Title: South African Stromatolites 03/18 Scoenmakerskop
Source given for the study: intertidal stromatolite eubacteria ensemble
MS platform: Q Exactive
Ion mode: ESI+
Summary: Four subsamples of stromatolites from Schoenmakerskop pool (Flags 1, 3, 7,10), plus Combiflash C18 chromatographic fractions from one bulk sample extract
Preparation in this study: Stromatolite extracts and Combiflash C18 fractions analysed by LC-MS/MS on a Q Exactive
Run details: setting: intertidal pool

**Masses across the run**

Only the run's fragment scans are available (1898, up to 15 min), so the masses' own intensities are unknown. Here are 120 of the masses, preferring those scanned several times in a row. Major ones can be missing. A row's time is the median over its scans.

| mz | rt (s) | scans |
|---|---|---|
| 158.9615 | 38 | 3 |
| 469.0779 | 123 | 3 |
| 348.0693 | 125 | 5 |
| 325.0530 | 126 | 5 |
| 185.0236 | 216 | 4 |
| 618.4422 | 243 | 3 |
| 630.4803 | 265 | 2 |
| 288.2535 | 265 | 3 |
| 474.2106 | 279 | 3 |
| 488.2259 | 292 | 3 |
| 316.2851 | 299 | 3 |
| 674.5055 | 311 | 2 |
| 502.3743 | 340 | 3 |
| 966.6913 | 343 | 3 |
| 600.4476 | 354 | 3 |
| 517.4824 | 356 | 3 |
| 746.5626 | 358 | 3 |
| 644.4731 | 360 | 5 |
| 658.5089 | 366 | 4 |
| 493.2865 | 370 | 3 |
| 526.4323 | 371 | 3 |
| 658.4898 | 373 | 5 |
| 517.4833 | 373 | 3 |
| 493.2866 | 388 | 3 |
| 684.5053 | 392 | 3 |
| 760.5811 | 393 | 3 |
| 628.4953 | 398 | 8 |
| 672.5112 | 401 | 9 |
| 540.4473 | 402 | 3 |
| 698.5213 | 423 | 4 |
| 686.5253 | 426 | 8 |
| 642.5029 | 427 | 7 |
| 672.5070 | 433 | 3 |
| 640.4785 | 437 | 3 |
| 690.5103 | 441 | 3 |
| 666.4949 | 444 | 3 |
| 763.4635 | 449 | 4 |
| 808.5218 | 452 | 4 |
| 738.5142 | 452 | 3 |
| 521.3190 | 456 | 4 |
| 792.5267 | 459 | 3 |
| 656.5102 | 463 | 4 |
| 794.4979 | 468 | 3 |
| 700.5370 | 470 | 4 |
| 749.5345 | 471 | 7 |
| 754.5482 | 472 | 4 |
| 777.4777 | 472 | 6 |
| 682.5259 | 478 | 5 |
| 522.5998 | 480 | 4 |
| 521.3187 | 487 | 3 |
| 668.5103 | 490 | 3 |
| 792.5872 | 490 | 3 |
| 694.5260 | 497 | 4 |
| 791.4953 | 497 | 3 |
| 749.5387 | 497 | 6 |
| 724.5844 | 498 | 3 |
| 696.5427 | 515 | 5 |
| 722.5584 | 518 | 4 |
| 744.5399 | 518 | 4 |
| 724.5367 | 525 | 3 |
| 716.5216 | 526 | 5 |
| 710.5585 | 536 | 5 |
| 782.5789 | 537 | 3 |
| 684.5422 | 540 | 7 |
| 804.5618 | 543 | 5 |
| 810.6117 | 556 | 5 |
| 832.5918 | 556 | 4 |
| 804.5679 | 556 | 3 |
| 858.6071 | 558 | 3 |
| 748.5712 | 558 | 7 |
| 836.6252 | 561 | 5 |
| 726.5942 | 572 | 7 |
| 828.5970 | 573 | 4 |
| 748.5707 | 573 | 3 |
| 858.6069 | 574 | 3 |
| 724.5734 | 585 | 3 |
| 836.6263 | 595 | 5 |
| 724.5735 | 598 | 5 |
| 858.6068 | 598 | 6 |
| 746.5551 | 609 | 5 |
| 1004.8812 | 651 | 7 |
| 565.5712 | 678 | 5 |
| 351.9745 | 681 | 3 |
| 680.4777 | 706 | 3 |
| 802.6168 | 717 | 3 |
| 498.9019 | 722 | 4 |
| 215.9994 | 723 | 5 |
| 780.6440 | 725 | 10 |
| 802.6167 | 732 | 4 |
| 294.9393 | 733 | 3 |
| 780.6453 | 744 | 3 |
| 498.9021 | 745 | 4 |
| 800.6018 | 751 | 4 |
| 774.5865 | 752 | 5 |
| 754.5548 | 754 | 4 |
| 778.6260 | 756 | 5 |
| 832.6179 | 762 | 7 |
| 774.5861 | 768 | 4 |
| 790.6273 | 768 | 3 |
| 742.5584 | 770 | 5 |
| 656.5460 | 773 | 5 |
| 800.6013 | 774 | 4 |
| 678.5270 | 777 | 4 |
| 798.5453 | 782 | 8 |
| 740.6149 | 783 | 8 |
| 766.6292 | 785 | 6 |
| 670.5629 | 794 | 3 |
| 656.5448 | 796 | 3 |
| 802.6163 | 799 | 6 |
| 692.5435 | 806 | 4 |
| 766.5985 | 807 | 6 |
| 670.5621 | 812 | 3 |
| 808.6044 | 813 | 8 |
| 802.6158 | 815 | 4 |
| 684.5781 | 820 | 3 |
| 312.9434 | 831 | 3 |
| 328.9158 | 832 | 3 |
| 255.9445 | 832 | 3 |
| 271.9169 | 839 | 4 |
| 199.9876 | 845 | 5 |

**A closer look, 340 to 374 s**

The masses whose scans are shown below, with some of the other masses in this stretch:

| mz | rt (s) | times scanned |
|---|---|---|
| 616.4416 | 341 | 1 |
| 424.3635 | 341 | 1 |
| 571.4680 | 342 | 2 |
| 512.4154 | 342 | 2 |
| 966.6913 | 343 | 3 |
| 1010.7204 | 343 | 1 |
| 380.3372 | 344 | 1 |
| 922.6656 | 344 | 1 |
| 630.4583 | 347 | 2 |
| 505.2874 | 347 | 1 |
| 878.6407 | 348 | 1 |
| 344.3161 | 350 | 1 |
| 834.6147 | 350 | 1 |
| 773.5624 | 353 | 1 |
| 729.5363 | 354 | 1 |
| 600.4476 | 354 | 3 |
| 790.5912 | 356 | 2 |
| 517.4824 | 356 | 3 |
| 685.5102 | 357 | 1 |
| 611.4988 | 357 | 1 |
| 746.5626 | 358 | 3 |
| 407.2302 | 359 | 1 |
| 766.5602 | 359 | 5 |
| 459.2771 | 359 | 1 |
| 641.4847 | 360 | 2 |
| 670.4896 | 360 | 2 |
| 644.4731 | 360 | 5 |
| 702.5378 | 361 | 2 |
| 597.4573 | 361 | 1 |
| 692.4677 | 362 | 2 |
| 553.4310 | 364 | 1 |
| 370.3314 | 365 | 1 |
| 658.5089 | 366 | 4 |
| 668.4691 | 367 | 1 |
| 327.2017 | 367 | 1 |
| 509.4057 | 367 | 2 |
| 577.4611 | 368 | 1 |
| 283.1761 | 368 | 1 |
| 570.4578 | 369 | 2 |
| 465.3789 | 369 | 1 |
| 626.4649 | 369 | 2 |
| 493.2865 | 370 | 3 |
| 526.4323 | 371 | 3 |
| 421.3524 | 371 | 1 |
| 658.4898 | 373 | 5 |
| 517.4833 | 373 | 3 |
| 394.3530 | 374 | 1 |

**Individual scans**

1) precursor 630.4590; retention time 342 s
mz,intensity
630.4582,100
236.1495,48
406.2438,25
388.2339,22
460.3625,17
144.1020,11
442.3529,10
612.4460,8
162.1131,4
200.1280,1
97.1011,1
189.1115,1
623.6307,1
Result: Ranked ion formulas (unconfirmed): C34H64NO9+ 0.89. Top candidate: [M+H]+ of C34H63NO9. Assuming C34H64NO9+: peaks explained: 612.4460 C34H62NO8+, 460.3625 C25H50NO6+, 442.3529 C25H48NO5+, 406.2438 C19H36NO8+, 388.2339 C19H34NO7+, 236.1495 C10H22NO5+, 162.1131 C7H16NO3+, 144.1020 C7H14NO2+. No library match.

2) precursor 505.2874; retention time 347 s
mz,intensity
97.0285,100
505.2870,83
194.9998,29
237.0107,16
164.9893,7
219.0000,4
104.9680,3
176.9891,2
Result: Small ions: 97.0285 C5H5O2+. Ranked ion formulas (unconfirmed): C22H41N4O9+ 0.42. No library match.

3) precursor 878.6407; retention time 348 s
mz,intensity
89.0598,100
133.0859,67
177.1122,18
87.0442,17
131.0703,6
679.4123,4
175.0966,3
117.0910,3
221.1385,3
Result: Tentative composition C43H92NO16+. Confidence 0.62.
Peak assignments: 87.0442 C4H7O2+; 89.0598 C4H9O2+; 131.0703 C6H11O3+; 133.0859 C6H13O3+; 177.1122 C8H17O4+
Candidates for C43H88O16 [M+NH4]+, with the chance of each: CCCCCCCCCCCCCOCCOCCOCCOCCOCCOCCOCCOCCOCCOCCOCCOCCOCCOCCOCCO, p=0.34; other, p=0.66

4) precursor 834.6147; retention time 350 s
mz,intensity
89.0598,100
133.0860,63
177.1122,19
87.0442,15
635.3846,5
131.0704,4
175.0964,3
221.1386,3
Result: Tentatively CCCCCCCCCCCCCOCCOCCOCCOCCOCCOCCOCCOCCOCCOCCOCCOCCOCCOCCO or a related isomer (C41H84O15, [M+NH4]+). Confidence 0.68.
Peak assignments: 87.0442 C4H7O2+; 89.0598 C4H9O2+; 131.0704 C6H11O3+; 133.0860 C6H13O3+; 177.1122 C8H17O4+; 635.3846 C28H59O15+ (loss of C13H29N)

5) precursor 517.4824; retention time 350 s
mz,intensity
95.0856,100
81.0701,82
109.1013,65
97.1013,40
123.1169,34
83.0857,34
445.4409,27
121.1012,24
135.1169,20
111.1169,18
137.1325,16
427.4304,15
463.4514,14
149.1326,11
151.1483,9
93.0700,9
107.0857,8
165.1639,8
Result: C31H65O5+; most likely C31H64O5 as [M+H]+. No structure assigned. Confidence 0.97. Likely class: Fatty Acyls.
Peak assignments: 81.0701 C6H9+; 83.0857 C6H11+; 93.0700 C7H9+; 95.0856 C7H11+; 97.1013 C7H13+; 107.0857 C8H11+; 109.1013 C8H13+; 111.1169 C8H15+; 121.1012 C9H13+; 123.1169 C9H15+; 135.1169 C10H15+; 137.1325 C10H17+; 149.1326 C11H17+; 151.1483 C11H19+; 165.1639 C12H21+; 427.4304 C31H55+; 445.4409 C31H57O+; 463.4514 C31H59O2+ (loss of 3 H2O)

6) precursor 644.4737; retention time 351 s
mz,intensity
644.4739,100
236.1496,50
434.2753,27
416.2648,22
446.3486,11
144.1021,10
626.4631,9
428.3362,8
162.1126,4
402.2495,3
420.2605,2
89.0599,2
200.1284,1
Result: Tentative composition C35H66NO9+.
Peak assignments: 144.1021 C7H14NO2+; 162.1126 C7H16NO3+; 236.1496 C10H22NO5+; 402.2495 C20H36NO7+; 416.2648 C21H38NO7+; 420.2605 C20H38NO8+; 428.3362 C24H46NO5+; 434.2753 C21H40NO8+; 446.3486 C24H48NO6+ (loss of C11H18O3); 626.4631 C35H64NO8+ (loss of H2O); 644.4739 C35H66NO9+ precursor

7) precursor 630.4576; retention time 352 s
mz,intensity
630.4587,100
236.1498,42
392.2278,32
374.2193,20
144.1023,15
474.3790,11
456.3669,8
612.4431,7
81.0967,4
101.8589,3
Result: Formula only (level 4): C34H63NO9, [M+H]+.
Peak assignments: 144.1023 C7H14NO2+; 236.1498 C10H22NO5+; 374.2193 C18H32NO7+; 392.2278 C18H34NO8+; 474.3790 C26H52NO6+ (loss of C8H12O3); 630.4587 C34H64NO9+ precursor

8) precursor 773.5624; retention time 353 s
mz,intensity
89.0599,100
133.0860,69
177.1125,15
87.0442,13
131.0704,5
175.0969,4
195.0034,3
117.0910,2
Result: Tentative composition C39H81O14+. This ion alone may not settle the call. Confidence 0.69.
Peak assignments: 87.0442 C4H7O2+; 89.0599 C4H9O2+; 131.0704 C6H11O3+; 133.0860 C6H13O3+; 177.1125 C8H17O4+

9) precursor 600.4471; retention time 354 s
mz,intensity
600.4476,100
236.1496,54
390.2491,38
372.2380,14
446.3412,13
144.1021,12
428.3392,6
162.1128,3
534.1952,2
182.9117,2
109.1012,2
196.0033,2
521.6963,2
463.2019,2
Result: Ranked ion formulas (unconfirmed): C33H62NO8+ 0.76. Assuming C33H62NO8+: peaks explained: 428.3392 C24H46NO5+, 390.2491 C19H36NO7+, 372.2380 C19H34NO6+, 236.1496 C10H22NO5+, 162.1128 C7H16NO3+, 144.1021 C7H14NO2+. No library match.

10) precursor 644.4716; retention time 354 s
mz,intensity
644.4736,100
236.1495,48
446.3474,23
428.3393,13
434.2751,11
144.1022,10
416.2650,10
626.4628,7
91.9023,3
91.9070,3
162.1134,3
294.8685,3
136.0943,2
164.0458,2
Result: Tentative composition C35H66NO9+.
Peak assignments: 144.1022 C7H14NO2+; 162.1134 C7H16NO3+; 236.1495 C10H22NO5+; 416.2650 C21H38NO7+; 428.3393 C24H46NO5+; 434.2751 C21H40NO8+; 446.3474 C24H48NO6+ (loss of C11H18O3); 626.4628 C35H64NO8+ (loss of H2O); 644.4736 C35H66NO9+ precursor

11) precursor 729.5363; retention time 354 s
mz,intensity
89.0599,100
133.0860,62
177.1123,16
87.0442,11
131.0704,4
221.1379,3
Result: Tentative composition C37H77O13+. Confidence 0.82. Likely class: Organooxygen compounds.
Peak assignments: 87.0442 C4H7O2+; 89.0599 C4H9O2+; 131.0704 C6H11O3+; 133.0860 C6H13O3+; 177.1123 C8H17O4+

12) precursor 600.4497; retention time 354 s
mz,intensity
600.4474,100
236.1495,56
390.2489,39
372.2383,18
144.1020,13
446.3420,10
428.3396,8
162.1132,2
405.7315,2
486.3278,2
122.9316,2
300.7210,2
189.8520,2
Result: Small ions: 144.1020 C7H14NO2+. Ranked ion formulas (unconfirmed): C33H62NO8+ 0.19. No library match.

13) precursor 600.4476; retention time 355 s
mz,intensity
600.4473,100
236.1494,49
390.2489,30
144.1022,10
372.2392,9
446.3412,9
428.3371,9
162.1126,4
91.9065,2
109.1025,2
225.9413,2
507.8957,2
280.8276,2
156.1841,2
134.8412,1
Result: Ranked ion formulas (unconfirmed): C33H62NO8+ 0.79. Assuming C33H62NO8+: fragment formulas: 428.3371 C24H46NO5+, 390.2489 C19H36NO7+, 372.2392 C19H34NO6+, 236.1494 C10H22NO5+, 162.1126 C7H16NO3+, 144.1022 C7H14NO2+. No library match.

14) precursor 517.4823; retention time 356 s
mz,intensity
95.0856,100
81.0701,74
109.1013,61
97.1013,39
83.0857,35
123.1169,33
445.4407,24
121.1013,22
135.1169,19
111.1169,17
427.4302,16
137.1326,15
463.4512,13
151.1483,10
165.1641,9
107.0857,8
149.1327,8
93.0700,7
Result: C31H65O5+; most likely C31H64O5 as [M+H]+. No structure assigned. Confidence 0.97. Likely class: Fatty Acyls.
Peak assignments: 81.0701 C6H9+; 83.0857 C6H11+; 93.0700 C7H9+; 95.0856 C7H11+; 97.1013 C7H13+; 107.0857 C8H11+; 109.1013 C8H13+; 111.1169 C8H15+; 121.1013 C9H13+; 123.1169 C9H15+; 135.1169 C10H15+; 137.1326 C10H17+; 149.1327 C11H17+; 151.1483 C11H19+; 165.1641 C12H21+; 427.4302 C31H55+; 445.4407 C31H57O+; 463.4512 C31H59O2+ (loss of 3 H2O)

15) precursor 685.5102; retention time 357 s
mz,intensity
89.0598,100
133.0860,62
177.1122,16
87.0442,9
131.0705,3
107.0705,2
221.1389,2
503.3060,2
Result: Tentative composition C35H73O12+. This ion alone may not settle the call. Confidence 0.53.
Peak assignments: 87.0442 C4H7O2+; 89.0598 C4H9O2+; 133.0860 C6H13O3+; 177.1122 C8H17O4+

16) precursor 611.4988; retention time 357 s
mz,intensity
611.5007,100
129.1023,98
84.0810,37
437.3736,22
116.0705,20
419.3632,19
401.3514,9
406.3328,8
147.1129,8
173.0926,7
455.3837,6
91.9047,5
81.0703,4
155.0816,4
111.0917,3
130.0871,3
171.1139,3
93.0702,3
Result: Tentative composition C35H67N2O6+. Confidence 0.66.
Peak assignments: 81.0703 C6H9+; 84.0810 C5H10N+; 116.0705 C5H10NO2+; 129.1023 C6H13N2O+; 147.1129 C6H15N2O2+; 173.0926 C7H13N2O3+; 406.3328 C25H44NO3+; 419.3632 C26H47N2O2+ (loss of C9H20O4); 437.3736 C26H49N2O3+ (loss of C9H18O3); 455.3837 C26H51N2O4+ (loss of C9H16O2); 611.5007 C35H67N2O6+ precursor

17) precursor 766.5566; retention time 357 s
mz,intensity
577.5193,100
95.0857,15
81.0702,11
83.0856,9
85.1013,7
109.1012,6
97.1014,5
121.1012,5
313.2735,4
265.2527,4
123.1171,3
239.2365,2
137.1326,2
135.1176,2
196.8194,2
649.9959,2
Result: PG 34:1, C40H77O10P, [M+NH4]+; phosphatidylglycerol (or its isomer BMP) by its class-specific fragments.
Peak assignments: 81.0702 C6H9+; 83.0856 C6H11+; 85.1013 C6H13+; 95.0857 C7H11+; 97.1014 C7H13+; 109.1012 C8H13+; 121.1012 C9H13+; 265.2527 C18H33O+; 313.2735 C19H37O3+; 577.5193 C37H69O4+

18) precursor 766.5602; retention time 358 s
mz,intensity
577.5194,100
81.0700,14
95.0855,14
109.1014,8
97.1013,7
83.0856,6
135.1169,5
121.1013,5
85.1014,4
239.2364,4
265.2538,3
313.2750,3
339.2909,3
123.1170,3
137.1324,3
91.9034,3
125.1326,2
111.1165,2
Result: PG 34:1, C40H77O10P, [M+NH4]+; phosphatidylglycerol (or its isomer BMP) by its class-specific fragments.
Peak assignments: 81.0700 C6H9+; 83.0856 C6H11+; 85.1014 C6H13+; 95.0855 C7H11+; 97.1013 C7H13+; 109.1014 C8H13+; 121.1013 C9H13+; 135.1169 C10H15+; 239.2364 C16H31O+; 577.5194 C37H69O4+

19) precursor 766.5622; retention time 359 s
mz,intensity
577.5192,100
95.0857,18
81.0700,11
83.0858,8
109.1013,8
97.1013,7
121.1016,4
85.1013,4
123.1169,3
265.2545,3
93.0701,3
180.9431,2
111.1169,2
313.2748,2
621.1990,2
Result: Level 3: PG 34:1 | C40H77O10P | [M+NH4]+. Sum composition; the individual chains are not resolved.
Peak assignments: 81.0700 C6H9+; 83.0858 C6H11+; 85.1013 C6H13+; 95.0857 C7H11+; 97.1013 C7H13+; 109.1013 C8H13+; 121.1016 C9H13+; 577.5192 C37H69O4+

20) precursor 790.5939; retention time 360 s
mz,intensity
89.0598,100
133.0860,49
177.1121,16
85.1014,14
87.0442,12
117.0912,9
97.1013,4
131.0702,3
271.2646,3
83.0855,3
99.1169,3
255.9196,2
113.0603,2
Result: C39H84NO14+; most likely C39H80O14 as [M+NH4]+. No structure assigned. Confidence 0.84.
Peak assignments: 85.1014 C6H13+; 87.0442 C4H7O2+; 89.0598 C4H9O2+; 117.0912 C6H13O2+; 133.0860 C6H13O3+; 177.1121 C8H17O4+
Candidates for C39H80O14 [M+NH4]+, with the chance of each: CCCCCCCCCCCCCOCCOCCOCCOCCOCCOCCOCCOCCOCCOCCOCCOCCOCCO, p=0.45; CC(C)CCCCCCCCCCOCCOCCOCCOCCOCCOCCOCCOCCOCCOCCOCCOCCOCCO, p=0.05; other, p=0.50

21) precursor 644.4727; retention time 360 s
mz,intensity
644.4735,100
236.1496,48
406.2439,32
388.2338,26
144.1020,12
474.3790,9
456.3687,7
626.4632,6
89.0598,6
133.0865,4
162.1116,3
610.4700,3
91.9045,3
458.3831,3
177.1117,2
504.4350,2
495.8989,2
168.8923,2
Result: Tentative composition C35H66NO9+.
Peak assignments: 144.1020 C7H14NO2+; 236.1496 C10H22NO5+; 388.2338 C19H34NO7+; 406.2439 C19H36NO8+; 456.3687 C26H50NO5+ (loss of C9H16O4); 458.3831 C26H52NO5+ (loss of C9H14O4); 474.3790 C26H52NO6+ (loss of C9H14O3); 626.4632 C35H64NO8+ (loss of H2O); 644.4735 C35H66NO9+ precursor

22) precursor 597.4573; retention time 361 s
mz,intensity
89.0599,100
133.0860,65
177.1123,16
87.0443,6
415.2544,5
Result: C31H65O10+; most likely C31H64O10 as [M+H]+. No structure assigned. Confidence 0.92.
Peak assignments: 87.0443 C4H7O2+; 89.0599 C4H9O2+; 133.0860 C6H13O3+; 177.1123 C8H17O4+; 415.2544 C18H39O10+ (loss of C13H26)
Candidates for C31H64O10 [M+H]+, with the chance of each: CCCCCCCCCCCCCOCCOCCOCCOCCOCCOCCOCCOCCOCCO, p=0.15; other, p=0.85

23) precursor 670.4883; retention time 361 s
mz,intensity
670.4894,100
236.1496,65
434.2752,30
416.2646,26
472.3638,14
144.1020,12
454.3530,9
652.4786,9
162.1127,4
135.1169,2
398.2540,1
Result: Tentative composition C37H68NO9+. Confidence 0.51.
Peak assignments: 144.1020 C7H14NO2+; 162.1127 C7H16NO3+; 236.1496 C10H22NO5+; 416.2646 C21H38NO7+; 434.2752 C21H40NO8+; 454.3530 C26H48NO5+; 472.3638 C26H50NO6+ (loss of C11H18O3); 652.4786 C37H66NO8+ (loss of H2O); 670.4894 C37H68NO9+ precursor

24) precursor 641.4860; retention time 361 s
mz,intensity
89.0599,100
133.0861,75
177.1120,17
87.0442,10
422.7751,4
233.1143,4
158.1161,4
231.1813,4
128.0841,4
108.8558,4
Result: C33H69O11+; most likely C33H68O11 as [M+H]+. No structure assigned. Confidence 0.95. Likely class: Organooxygen compounds.
Peak assignments: 87.0442 C4H7O2+; 89.0599 C4H9O2+; 133.0861 C6H13O3+; 177.1120 C8H17O4+

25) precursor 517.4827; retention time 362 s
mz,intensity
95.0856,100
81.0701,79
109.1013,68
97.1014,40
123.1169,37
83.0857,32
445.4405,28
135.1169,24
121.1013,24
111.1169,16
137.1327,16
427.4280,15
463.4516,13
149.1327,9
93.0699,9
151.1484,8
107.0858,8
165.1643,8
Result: C31H65O5+; most likely C31H64O5 as [M+H]+. No structure assigned. Confidence 0.97. Likely class: Fatty Acyls.
Peak assignments: 81.0701 C6H9+; 83.0857 C6H11+; 93.0699 C7H9+; 95.0856 C7H11+; 97.1014 C7H13+; 107.0858 C8H11+; 109.1013 C8H13+; 111.1169 C8H15+; 121.1013 C9H13+; 123.1169 C9H15+; 135.1169 C10H15+; 137.1327 C10H17+; 149.1327 C11H17+; 151.1484 C11H19+; 165.1643 C12H21+; 445.4405 C31H57O+; 463.4516 C31H59O2+ (loss of 3 H2O)

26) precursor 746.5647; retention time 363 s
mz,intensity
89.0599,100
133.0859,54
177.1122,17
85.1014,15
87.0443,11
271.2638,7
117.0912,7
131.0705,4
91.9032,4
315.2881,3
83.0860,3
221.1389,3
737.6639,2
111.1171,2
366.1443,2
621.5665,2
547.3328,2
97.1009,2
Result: Tentatively CCCCCCCCCCCCCOCCOCCOCCOCCOCCOCCOCCOCCOCCOCCOCCOCCO or a related isomer (C37H76O13, [M+NH4]+). Confidence 0.50.
Peak assignments: 85.1014 C6H13+; 87.0443 C4H7O2+; 89.0599 C4H9O2+; 117.0912 C6H13O2+; 131.0705 C6H11O3+; 133.0859 C6H13O3+; 177.1122 C8H17O4+; 271.2638 C17H35O2+
Candidates for C37H76O13 [M+NH4]+, with the chance of each: CCCCCCCCCCCCCOCCOCCOCCOCCOCCOCCOCCOCCOCCOCCOCCOCCO, p=0.37; CC(C)CCCCCCCCCCOCCOCCOCCOCCOCCOCCOCCOCCOCCOCCOCCOCCO, p=0.04; other, p=0.59

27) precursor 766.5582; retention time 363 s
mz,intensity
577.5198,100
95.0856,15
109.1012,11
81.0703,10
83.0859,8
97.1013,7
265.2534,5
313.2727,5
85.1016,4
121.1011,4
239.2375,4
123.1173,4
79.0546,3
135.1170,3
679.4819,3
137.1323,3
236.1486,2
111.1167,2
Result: [M+NH4]+ of PG 34:1, C40H77O10P (rule-based lipid annotation).
Peak assignments: 81.0703 C6H9+; 83.0859 C6H11+; 85.1016 C6H13+; 95.0856 C7H11+; 97.1013 C7H13+; 109.1012 C8H13+; 121.1011 C9H13+; 239.2375 C16H31O+; 265.2534 C18H33O+; 577.5198 C37H69O4+

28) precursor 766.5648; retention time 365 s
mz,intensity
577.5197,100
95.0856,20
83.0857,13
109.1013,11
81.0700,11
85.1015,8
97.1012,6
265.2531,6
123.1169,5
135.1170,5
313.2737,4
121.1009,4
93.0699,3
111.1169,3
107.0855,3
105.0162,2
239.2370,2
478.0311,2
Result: C40H81NO10P+; most likely C40H77O10P as [M+NH4]+. No structure assigned. Confidence 0.98. Likely class: Glycerophospholipids.
Peak assignments: 81.0700 C6H9+; 83.0857 C6H11+; 85.1015 C6H13+; 95.0856 C7H11+; 97.1012 C7H13+; 109.1013 C8H13+; 121.1009 C9H13+; 123.1169 C9H15+; 135.1170 C10H15+; 265.2531 C18H33O+; 313.2737 C19H37O3+; 577.5197 C37H69O4+

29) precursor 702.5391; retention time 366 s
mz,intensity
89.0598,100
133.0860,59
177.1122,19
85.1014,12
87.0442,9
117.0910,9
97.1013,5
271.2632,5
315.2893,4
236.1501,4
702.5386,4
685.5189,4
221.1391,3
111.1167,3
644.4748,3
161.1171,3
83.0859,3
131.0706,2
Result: C35H76NO12+; most likely C35H72O12 as [M+NH4]+. No structure assigned. Confidence 0.80. Likely class: Organooxygen compounds.
Peak assignments: 85.1014 C6H13+; 87.0442 C4H7O2+; 89.0598 C4H9O2+; 97.1013 C7H13+; 117.0910 C6H13O2+; 133.0860 C6H13O3+; 177.1122 C8H17O4+; 236.1501 C10H22NO5+; 271.2632 C17H35O2+; 315.2893 C19H39O3+; 702.5386 C35H76NO12+ precursor
Candidates for C35H72O12 [M+NH4]+, with the chance of each: CCCCCCCCCCCCCOCCOCCOCCOCCOCCOCCOCCOCCOCCOCCOCCO, p=0.47; CC(C)CCCCCCCCCCOCCOCCOCCOCCOCCOCCOCCOCCOCCOCCOCCO, p=0.04; other, p=0.49

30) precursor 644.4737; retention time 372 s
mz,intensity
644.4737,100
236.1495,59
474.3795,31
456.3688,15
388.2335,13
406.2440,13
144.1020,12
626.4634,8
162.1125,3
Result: Tentative composition C35H66NO9+.
Peak assignments: 144.1020 C7H14NO2+; 162.1125 C7H16NO3+; 236.1495 C10H22NO5+; 388.2335 C19H34NO7+; 406.2440 C19H36NO8+; 456.3688 C26H50NO5+ (loss of C9H16O4); 474.3795 C26H52NO6+ (loss of C9H14O3); 626.4634 C35H64NO8+ (loss of H2O); 644.4737 C35H66NO9+ precursor

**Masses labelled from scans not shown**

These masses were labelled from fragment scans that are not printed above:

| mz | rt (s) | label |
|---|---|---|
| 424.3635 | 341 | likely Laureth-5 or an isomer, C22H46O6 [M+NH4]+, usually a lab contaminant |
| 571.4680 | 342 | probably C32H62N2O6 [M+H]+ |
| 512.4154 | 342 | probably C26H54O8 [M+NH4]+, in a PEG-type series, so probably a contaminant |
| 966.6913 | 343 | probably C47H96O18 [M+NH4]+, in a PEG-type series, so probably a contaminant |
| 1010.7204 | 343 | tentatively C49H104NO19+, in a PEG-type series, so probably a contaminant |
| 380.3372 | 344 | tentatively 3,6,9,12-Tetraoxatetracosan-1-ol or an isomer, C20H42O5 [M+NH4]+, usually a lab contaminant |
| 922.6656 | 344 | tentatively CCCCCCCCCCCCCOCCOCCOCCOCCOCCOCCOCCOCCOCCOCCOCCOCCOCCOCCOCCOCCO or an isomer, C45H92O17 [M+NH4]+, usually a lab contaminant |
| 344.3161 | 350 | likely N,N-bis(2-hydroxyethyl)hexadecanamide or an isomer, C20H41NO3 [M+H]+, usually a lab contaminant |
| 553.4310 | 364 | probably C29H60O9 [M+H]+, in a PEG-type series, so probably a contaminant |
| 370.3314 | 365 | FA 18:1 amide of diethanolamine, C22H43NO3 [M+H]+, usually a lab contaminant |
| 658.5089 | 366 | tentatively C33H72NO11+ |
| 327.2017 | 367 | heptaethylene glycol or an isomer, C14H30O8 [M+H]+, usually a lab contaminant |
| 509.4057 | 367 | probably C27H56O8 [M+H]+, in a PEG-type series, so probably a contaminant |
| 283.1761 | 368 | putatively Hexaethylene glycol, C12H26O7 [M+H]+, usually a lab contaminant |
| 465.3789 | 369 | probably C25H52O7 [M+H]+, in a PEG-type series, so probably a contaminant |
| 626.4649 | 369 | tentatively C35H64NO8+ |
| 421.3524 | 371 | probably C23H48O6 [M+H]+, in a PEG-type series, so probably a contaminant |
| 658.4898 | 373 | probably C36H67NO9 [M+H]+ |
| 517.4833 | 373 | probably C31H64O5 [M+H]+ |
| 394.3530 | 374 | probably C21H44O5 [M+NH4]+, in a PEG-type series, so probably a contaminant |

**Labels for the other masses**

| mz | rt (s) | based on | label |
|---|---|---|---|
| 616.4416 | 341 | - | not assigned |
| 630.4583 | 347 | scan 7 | probably C34H63NO9 [M+H]+ |
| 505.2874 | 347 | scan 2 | not assigned |
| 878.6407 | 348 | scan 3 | tentatively C43H92NO16+, in a PEG-type series, so probably a contaminant |
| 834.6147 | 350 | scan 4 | tentatively CCCCCCCCCCCCCOCCOCCOCCOCCOCCOCCOCCOCCOCCOCCOCCOCCOCCOCCO or an isomer, C41H84O15 [M+NH4]+, usually a lab contaminant |
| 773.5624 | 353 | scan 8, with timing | probably [M+H]+ of the molecule that gives 790.5912 (C39H80O14), in a PEG-type series, so probably a contaminant |
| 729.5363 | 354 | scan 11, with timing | probably [M+H]+ of the molecule that gives 746.5626 (C37H76O13), usually a lab contaminant |
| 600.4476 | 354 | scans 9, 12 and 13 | not assigned |
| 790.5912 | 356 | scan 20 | probably C39H80O14 [M+NH4]+, in a PEG-type series, so probably a contaminant |
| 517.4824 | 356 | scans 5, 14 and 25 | probably C31H64O5 [M+H]+ |
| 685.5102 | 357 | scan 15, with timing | probably [M+H]+ of the molecule that gives 702.5378 (C35H72O12), in a PEG-type series, so probably a contaminant |
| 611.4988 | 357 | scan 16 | tentatively C35H67N2O6+ |
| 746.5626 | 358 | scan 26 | tentatively CCCCCCCCCCCCCOCCOCCOCCOCCOCCOCCOCCOCCOCCOCCOCCOCCO or an isomer, C37H76O13 [M+NH4]+, usually a lab contaminant |
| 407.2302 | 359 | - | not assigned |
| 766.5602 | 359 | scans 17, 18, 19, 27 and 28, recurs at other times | PG 34:1 or its isomer BMP, C40H77O10P [M+NH4]+ (perhaps background, or a peak's tail) |
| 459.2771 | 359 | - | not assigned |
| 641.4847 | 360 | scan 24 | probably C33H68O11 [M+H]+, in a PEG-type series, so probably a contaminant |
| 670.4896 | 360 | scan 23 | tentatively C37H68NO9+ |
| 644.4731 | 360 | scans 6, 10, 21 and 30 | tentatively C35H66NO9+ |
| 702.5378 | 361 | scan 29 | probably C35H72O12 [M+NH4]+, in a PEG-type series, so probably a contaminant |
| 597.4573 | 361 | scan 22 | probably C31H64O10 [M+H]+, in a PEG-type series, so probably a contaminant |
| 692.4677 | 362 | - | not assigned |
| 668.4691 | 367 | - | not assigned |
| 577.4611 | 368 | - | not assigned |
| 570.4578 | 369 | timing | probably [M+NH4]+ of the molecule that gives 553.4310 (C29H60O9), in a PEG-type series, so probably a contaminant |
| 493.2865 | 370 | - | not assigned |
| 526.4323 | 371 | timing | probably [M+NH4]+ of the molecule that gives 509.4057 (C27H56O8), in a PEG-type series, so probably a contaminant |

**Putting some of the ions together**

- At 356 s, 2 masses probably come from one molecule, C39H80O14, in a PEG-type series, so probably a contaminant: 790.5912 [M+NH4]+ and 773.5624 [M+H]+.
- At 358 s, 2 masses probably come from one molecule, tentatively CCCCCCCCCCCCCOCCOCCOCCOCCOCCOCCOCCOCCOCCOCCOCCOCCO or an isomer (C37H76O13), usually a lab contaminant: 746.5626 [M+NH4]+ and 729.5363 [M+H]+.
- At 361 s, 2 masses probably come from one molecule, C35H72O12, in a PEG-type series, so probably a contaminant: 702.5378 [M+NH4]+ and 685.5102 [M+H]+.
- At 364 s, 2 masses probably come from one molecule, C29H60O9, in a PEG-type series, so probably a contaminant: 553.4310 [M+H]+ and 570.4578 [M+NH4]+.
- At 367 s, 2 masses probably come from one molecule, C27H56O8, in a PEG-type series, so probably a contaminant: 509.4057 [M+H]+ and 526.4323 [M+NH4]+.